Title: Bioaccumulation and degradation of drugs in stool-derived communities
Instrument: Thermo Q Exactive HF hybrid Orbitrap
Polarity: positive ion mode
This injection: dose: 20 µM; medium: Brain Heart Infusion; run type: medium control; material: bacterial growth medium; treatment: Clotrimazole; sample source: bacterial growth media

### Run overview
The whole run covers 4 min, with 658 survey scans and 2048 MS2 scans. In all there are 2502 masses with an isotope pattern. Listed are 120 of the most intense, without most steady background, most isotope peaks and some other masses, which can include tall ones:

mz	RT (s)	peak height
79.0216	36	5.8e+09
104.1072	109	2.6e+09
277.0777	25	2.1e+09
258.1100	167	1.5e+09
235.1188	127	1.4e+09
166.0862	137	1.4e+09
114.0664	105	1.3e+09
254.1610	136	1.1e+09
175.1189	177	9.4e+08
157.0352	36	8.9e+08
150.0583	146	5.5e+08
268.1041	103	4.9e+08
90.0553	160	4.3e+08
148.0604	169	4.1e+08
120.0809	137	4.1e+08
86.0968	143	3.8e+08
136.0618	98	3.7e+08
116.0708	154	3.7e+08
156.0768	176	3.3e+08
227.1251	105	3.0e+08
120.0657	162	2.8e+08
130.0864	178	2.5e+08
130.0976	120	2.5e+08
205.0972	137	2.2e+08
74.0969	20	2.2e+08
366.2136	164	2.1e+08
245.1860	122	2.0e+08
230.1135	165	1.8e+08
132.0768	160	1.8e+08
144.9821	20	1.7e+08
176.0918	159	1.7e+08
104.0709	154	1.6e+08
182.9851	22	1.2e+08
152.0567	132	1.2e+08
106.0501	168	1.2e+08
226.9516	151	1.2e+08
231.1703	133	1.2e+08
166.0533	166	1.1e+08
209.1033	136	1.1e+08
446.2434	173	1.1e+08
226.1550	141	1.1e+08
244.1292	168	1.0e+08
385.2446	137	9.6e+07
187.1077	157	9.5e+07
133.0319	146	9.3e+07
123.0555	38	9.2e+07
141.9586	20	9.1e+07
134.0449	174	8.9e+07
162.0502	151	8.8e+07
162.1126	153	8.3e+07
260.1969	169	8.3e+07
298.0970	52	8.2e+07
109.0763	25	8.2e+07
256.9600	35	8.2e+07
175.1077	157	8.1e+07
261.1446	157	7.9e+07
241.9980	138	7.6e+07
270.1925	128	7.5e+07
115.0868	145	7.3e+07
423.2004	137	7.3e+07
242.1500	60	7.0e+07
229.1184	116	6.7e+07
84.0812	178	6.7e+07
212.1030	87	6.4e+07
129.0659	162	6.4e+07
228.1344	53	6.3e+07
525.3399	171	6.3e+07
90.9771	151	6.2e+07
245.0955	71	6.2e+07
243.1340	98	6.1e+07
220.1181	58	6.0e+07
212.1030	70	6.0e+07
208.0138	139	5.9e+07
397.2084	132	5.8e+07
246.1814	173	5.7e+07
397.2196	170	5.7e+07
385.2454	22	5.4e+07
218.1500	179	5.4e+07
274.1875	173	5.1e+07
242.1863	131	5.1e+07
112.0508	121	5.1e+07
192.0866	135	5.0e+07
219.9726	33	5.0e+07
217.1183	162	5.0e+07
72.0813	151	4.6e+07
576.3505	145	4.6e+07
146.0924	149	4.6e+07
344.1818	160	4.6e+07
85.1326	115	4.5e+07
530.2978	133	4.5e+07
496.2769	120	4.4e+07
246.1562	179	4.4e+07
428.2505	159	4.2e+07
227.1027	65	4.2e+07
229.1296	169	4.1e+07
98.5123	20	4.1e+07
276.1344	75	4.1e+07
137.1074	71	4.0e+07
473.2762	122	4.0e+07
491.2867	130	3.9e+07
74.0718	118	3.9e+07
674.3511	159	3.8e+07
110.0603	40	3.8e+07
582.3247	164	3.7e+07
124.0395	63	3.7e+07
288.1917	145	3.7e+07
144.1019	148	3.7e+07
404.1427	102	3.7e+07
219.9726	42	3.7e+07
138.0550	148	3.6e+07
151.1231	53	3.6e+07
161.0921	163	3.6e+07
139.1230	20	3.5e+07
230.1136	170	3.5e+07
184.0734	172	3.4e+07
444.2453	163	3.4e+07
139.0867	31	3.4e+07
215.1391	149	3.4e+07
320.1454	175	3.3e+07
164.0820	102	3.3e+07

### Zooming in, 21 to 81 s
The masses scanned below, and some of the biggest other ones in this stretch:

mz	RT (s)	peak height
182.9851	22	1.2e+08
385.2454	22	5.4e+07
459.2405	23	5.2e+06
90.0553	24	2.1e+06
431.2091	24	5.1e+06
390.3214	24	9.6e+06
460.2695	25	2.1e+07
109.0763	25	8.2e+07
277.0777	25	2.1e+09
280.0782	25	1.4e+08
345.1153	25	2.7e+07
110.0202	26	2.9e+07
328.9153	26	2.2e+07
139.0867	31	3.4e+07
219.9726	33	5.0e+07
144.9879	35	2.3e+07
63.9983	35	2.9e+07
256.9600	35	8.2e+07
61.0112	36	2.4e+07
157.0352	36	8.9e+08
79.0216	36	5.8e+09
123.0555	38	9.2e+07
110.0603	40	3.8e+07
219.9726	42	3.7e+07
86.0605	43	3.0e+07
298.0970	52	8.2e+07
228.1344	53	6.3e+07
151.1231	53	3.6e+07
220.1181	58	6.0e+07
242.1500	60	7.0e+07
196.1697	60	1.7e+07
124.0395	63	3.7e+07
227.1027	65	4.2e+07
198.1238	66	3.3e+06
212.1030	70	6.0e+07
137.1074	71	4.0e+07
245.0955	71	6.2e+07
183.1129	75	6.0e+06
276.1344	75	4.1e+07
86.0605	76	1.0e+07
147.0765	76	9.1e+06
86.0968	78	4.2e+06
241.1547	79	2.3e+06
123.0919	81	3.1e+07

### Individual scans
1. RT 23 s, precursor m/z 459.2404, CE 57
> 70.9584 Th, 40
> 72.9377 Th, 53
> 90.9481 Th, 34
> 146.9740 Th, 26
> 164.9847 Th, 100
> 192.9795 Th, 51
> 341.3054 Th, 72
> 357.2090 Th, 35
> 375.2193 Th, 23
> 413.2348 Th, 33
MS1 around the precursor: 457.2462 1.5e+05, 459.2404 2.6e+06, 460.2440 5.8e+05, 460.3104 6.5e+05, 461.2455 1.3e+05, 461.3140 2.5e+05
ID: Neutral losses: CH2O2 to 413.2348.

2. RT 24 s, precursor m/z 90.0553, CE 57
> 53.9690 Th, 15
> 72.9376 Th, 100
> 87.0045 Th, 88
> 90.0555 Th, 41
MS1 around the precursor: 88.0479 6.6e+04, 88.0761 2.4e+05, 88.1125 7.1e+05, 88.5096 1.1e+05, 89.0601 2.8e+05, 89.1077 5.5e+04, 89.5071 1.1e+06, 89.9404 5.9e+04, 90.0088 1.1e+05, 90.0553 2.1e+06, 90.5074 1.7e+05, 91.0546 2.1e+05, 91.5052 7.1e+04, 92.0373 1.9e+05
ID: Ion formula C3H8NO2+; adduct and structure open. This scan alone may not settle the call. Some main peaks are unassigned, so the spectrum may be mixed.

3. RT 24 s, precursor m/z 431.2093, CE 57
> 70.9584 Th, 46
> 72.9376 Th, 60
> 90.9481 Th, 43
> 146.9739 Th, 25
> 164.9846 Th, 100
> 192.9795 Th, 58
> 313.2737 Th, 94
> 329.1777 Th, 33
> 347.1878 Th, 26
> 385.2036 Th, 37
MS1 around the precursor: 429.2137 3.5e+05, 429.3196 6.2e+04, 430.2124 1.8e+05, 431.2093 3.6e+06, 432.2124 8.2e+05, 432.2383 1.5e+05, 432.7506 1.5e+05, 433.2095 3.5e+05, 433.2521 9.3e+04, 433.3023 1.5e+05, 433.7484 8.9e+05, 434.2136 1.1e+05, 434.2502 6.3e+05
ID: Neutral losses: CH2O2 to 385.2036.

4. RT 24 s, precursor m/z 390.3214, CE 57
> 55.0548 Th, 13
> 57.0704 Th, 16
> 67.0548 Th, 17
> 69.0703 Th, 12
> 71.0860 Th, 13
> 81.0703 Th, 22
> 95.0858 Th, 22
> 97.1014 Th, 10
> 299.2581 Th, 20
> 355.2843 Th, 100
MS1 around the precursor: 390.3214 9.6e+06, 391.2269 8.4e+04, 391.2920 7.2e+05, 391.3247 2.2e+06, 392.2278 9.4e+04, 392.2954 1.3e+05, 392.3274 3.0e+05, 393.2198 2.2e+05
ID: Tentatively the lipid MG 18:1;O (C21H40O5, [M+NH4]+). Estimated probability 0.69.
Assigned peaks:
m/z 55.0548 C4H7+
m/z 57.0704 C4H9+
m/z 67.0548 C5H7+
m/z 69.0703 C5H9+
m/z 71.0860 C5H11+
m/z 81.0703 C6H9+
m/z 95.0858 C7H11+
m/z 97.1014 C7H13+
m/z 299.2581 C18H35O3+ (C3H9NO2 lost)
m/z 355.2843 C21H39O4+ (H2O + NH3 lost)

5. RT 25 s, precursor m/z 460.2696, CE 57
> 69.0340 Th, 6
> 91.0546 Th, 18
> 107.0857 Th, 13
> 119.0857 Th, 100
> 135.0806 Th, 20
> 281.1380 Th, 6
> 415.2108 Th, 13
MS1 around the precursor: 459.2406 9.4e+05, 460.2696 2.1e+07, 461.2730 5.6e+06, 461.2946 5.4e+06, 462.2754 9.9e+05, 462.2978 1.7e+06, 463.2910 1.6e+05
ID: Candidate ion formulas, none certain: C26H38NO6+ 0.84. Under C26H38NO6+: fragment formulas: 135.0806 C9H11O+, 119.0857 C9H11+, 107.0857 C8H11+, 91.0546 C7H7+, 69.0340 C4H5O+.

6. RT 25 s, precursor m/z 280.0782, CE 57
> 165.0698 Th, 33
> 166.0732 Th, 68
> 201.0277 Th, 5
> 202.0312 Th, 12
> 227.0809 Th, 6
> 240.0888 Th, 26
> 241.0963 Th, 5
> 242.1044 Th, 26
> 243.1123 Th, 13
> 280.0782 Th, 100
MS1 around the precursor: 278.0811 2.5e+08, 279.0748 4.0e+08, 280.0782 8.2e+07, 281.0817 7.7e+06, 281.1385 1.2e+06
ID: Neutral losses: C6H6 to 202.0312. Low-mass fragments fit 166.0732 C6H8N5O+.

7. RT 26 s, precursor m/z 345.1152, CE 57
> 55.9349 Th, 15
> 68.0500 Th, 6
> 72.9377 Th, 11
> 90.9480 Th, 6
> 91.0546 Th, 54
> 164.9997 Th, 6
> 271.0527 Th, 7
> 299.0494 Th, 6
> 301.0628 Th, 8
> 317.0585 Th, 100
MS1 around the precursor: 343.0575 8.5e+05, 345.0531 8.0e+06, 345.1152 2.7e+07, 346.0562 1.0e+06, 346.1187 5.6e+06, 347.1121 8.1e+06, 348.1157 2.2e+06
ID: Low-mass fragments fit 91.0546 C7H7+, 68.0500 C4H6N+. Often a marker: 91.0546 (benzyl or tropylium); isomers are possible.

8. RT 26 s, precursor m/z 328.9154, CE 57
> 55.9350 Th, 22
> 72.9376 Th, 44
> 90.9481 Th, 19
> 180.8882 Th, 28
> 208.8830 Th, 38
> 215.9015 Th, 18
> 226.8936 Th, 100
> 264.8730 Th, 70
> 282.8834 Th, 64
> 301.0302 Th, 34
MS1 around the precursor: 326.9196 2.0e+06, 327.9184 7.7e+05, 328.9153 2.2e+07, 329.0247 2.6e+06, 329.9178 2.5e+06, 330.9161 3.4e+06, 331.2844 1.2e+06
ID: Likely inorganic or metal-containing ion. Estimated probability 0.80.

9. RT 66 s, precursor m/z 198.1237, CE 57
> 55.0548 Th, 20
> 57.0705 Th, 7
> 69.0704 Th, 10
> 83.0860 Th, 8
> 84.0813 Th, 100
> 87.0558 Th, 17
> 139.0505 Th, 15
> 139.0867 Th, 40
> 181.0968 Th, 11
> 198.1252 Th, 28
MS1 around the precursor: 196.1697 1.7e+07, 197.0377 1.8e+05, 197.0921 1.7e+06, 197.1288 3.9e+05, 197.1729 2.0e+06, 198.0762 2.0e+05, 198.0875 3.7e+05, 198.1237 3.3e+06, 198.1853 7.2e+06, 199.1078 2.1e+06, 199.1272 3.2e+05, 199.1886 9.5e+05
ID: Tentative composition C9H16N3O2+. Estimated probability 0.77. The spectrum may be mixed.
Assigned peaks:
m/z 55.0548 C4H7+ (C5H9N3O2 lost)
m/z 57.0705 C4H9+ (C5H7N3O2 lost)
m/z 69.0704 C5H9+ (C4H7N3O2 lost)
m/z 83.0860 C6H11+ (C3H5N3O2 lost)
m/z 84.0813 C5H10N+ (C4H6N2O2 lost)
m/z 87.0558 C3H7N2O+ (C6H9NO lost)
m/z 139.0505 C6H7N2O2+ (C3H9N lost)
m/z 139.0867 C7H11N2O+ (C2H5NO lost)
m/z 181.0968 C9H13N2O2+ (NH3 lost)
m/z 198.1252 C9H16N3O2+ precursor

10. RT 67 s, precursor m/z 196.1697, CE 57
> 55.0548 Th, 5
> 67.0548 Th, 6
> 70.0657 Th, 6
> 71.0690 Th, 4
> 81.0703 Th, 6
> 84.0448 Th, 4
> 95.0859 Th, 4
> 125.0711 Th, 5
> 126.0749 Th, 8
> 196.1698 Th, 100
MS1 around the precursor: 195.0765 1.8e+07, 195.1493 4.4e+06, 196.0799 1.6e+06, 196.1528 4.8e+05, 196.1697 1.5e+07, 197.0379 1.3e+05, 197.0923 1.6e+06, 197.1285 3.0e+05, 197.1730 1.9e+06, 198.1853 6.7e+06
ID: Ion formula C12H22NO+; adduct and structure open. Estimated probability 1.00.
Assigned peaks:
m/z 55.0548 C4H7+ (C8H15NO lost)
m/z 67.0548 C5H7+ (C7H15NO lost)
m/z 70.0657 C4H8N+ (C8H14O lost)
m/z 81.0703 C6H9+ (C6H13NO lost)
m/z 84.0448 C4H6NO+ (C8H16 lost)
m/z 95.0859 C7H11+ (C5H11NO lost)
m/z 196.1698 C12H22NO+ precursor

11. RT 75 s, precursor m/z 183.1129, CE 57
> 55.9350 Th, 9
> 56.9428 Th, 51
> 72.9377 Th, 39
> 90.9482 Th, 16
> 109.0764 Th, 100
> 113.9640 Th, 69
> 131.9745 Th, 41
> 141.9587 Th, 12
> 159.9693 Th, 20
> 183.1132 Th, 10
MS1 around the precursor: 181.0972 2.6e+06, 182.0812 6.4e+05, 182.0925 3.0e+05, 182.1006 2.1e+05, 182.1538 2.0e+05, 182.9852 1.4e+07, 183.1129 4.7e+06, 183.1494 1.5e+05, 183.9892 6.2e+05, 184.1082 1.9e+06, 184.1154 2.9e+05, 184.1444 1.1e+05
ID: Likely inorganic or metal-containing ion. This scan alone may not settle the call. Estimated probability 0.78. The spectrum may be mixed.

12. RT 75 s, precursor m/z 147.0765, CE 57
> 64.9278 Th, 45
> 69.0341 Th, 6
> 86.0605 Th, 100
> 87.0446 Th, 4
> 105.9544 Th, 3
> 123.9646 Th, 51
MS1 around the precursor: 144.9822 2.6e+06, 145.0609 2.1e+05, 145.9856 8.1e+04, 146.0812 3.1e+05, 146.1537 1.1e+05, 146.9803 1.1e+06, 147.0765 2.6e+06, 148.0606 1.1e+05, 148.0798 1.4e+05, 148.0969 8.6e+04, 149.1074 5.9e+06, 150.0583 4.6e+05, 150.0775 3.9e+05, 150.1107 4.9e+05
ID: [M+H]+ of C5H10N2O3; best candidate, uncertain: 4-Ureido-butyric acid, NC(=O)NCCCC(=O)O. Estimated probability 0.50.
Assigned peaks:
m/z 69.0341 C4H5O+ (CH6N2O2 lost)
m/z 86.0605 C4H8NO+ (CH3NO2 lost)
Ranked candidates for C5H10N2O3 [M+H]+:
0.50 4-Ureido-butyric acid, NC(=O)NCCCC(=O)O
0.50 something else

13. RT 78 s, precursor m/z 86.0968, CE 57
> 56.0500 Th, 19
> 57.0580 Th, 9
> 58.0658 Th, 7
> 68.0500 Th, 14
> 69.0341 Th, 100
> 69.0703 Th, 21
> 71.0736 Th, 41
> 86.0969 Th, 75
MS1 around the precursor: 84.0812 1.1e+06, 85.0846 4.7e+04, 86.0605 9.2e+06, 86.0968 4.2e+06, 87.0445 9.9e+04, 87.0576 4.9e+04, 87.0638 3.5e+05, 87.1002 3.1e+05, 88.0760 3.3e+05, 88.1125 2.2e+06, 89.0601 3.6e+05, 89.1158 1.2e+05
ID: Tentative composition C5H12N+. The spectrum may be mixed.

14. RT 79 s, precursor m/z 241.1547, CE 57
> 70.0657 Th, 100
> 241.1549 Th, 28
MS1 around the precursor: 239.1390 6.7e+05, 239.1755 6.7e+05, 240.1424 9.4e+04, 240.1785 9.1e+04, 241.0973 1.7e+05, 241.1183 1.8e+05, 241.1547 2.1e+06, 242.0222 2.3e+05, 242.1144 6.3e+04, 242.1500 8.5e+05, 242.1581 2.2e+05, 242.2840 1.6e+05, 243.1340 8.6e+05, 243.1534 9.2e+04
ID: Likely formula C12H20N2O3 ([M+H]+, ion C12H21N2O3+). Estimated probability 0.73. Class: Carboxylic acids and derivatives.
Assigned peaks:
m/z 70.0657 C4H8N+ (C8H13NO3 lost)
m/z 241.1549 C12H21N2O3+ precursor
Ranked candidates for C12H20N2O3 [M+H]+:
0.41 O=C(NC1(C(=O)O)CCCCC1)C1CCCN1
0.59 something else

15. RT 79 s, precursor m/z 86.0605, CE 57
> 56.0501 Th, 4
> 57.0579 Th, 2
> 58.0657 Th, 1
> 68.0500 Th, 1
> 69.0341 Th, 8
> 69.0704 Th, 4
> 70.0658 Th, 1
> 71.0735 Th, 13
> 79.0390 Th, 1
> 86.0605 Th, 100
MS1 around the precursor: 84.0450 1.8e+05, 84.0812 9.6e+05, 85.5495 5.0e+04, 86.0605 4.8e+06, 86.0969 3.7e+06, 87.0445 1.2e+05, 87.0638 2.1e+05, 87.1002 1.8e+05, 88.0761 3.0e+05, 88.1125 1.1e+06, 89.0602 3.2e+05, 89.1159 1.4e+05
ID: Comes out with scan 12, which has this ion among its fragments, so it may be a piece formed before the scan. Without that clue: Neutral losses: NH3 to 69.0341, CH2O to 56.0501. Low-mass fragments fit 70.0658 C4H8N+, 69.0341 C4H5O+, 68.0500 C4H6N+, 58.0657 C3H8N+.

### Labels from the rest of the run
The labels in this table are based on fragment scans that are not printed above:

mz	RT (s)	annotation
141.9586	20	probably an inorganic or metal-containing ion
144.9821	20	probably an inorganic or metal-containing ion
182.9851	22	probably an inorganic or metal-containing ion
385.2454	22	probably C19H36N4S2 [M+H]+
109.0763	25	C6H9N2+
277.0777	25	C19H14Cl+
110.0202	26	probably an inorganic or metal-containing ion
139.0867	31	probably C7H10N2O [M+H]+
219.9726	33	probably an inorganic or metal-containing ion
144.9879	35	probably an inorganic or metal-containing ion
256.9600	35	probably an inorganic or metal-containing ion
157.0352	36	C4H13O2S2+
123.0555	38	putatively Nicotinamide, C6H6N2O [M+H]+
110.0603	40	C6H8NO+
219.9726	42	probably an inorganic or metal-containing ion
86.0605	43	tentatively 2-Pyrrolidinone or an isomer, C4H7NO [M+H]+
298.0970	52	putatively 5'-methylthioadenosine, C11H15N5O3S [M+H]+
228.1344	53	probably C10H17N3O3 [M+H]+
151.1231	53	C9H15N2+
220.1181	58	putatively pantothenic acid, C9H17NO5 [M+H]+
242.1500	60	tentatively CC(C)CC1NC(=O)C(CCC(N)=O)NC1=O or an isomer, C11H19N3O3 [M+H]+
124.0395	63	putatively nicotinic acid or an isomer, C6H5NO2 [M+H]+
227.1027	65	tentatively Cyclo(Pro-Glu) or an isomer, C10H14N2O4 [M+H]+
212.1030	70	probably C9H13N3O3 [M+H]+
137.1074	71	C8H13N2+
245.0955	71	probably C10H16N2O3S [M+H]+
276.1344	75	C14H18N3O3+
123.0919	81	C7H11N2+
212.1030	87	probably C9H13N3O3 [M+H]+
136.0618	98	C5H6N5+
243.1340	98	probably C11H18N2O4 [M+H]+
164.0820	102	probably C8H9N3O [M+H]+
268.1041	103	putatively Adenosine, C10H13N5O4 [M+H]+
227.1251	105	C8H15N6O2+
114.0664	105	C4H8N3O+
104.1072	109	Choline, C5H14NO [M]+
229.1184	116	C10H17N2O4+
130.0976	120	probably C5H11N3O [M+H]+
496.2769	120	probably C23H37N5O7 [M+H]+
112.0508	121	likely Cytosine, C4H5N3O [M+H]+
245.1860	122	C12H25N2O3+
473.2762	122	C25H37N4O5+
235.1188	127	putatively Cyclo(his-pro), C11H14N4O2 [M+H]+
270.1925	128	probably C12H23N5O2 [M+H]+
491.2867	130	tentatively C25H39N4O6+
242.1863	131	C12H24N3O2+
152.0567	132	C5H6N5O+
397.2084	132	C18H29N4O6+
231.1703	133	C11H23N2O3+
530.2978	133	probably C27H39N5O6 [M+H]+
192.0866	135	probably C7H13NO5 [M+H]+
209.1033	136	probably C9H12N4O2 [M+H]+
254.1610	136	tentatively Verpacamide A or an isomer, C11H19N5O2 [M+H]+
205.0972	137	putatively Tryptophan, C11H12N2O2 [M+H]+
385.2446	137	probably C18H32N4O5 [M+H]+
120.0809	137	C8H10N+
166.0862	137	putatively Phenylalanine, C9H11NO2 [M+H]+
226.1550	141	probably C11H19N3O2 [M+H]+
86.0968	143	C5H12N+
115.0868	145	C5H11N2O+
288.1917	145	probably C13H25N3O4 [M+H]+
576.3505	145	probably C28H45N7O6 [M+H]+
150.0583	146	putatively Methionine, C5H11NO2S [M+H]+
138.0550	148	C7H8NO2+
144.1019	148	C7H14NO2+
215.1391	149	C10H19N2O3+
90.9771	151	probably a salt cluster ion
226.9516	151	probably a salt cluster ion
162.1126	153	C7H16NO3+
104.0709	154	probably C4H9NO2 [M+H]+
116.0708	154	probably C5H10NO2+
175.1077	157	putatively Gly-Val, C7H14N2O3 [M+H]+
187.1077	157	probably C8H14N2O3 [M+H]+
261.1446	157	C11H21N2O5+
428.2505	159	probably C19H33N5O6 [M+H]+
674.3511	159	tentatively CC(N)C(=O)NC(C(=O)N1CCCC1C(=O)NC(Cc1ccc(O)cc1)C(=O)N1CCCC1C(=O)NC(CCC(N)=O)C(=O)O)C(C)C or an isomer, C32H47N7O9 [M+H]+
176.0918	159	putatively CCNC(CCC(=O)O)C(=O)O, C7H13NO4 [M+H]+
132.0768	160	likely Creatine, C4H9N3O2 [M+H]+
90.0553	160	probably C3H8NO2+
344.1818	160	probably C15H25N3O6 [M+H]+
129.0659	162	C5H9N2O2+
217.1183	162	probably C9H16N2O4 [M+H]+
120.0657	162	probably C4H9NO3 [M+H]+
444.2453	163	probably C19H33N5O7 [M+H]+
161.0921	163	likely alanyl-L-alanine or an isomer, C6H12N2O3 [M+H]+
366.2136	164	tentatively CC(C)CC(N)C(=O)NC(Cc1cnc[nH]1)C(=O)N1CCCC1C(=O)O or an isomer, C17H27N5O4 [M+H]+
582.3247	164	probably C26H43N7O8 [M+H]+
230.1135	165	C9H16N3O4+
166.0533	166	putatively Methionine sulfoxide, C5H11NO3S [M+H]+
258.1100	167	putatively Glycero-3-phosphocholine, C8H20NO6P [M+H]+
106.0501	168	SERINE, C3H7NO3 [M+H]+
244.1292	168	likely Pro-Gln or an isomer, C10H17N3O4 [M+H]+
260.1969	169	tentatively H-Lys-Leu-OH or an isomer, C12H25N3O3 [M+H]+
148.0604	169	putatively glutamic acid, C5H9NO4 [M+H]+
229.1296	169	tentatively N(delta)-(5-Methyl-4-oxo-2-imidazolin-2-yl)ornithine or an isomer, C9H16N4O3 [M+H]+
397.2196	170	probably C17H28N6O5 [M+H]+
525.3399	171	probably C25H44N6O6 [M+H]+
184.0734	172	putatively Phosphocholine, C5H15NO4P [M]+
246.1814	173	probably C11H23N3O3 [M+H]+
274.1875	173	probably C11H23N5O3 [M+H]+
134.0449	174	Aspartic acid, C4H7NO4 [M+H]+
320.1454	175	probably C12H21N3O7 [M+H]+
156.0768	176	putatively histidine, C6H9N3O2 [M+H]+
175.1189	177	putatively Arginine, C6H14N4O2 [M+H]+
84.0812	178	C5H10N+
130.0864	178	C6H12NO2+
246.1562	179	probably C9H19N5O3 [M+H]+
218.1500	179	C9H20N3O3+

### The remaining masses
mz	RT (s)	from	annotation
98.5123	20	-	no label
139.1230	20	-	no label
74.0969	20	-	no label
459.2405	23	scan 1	no label
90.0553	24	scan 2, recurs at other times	probably C3H8NO2+ (the spectrum may be mixed) (perhaps background, or a peak's tail)
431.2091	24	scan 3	no label
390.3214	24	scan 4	tentatively MG 18:1;O, C21H40O5 [M+NH4]+
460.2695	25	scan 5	no label
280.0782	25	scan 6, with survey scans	probably an isotope peak of 277.0777
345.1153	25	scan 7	no label
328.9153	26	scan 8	probably an inorganic or metal-containing ion
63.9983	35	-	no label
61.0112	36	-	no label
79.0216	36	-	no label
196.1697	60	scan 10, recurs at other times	C12H22NO+ (perhaps background, or a peak's tail)
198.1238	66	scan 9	tentatively C9H16N3O2+ (the spectrum may be mixed)
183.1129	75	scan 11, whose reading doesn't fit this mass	no label
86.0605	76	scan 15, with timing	probably an in-source fragment of the molecule that gives 147.0765 (tentatively 4-Ureido-butyric acid)
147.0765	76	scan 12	tentatively 4-Ureido-butyric acid, C5H10N2O3 [M+H]+
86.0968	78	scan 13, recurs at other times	tentatively C5H12N+ (the spectrum may be mixed) (perhaps background, or a peak's tail)
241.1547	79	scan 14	probably C12H20N2O3 [M+H]+
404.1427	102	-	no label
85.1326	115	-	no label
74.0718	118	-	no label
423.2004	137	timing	probably [M+K]+ of the molecule that gives 385.2446 (C18H32N4O5)
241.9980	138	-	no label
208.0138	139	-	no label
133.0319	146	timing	probably [M+H-NH3]+ of the molecule that gives 150.0583 (putatively Methionine)
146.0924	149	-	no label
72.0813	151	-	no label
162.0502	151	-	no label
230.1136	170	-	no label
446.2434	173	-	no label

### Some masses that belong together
- At 76 s, 2 masses probably come from one molecule, tentatively 4-Ureido-butyric acid (C5H10N2O3): 147.0765 [M+H]+ and 86.0605 fragment.
- At 137 s, 2 masses probably come from one molecule, C18H32N4O5: 385.2446 [M+H]+ and 423.2004 [M+K]+.
- At 146 s, 2 masses probably come from one molecule, putatively Methionine (C5H11NO2S): 150.0583 [M+H]+ and 133.0319 [M+H-NH3]+.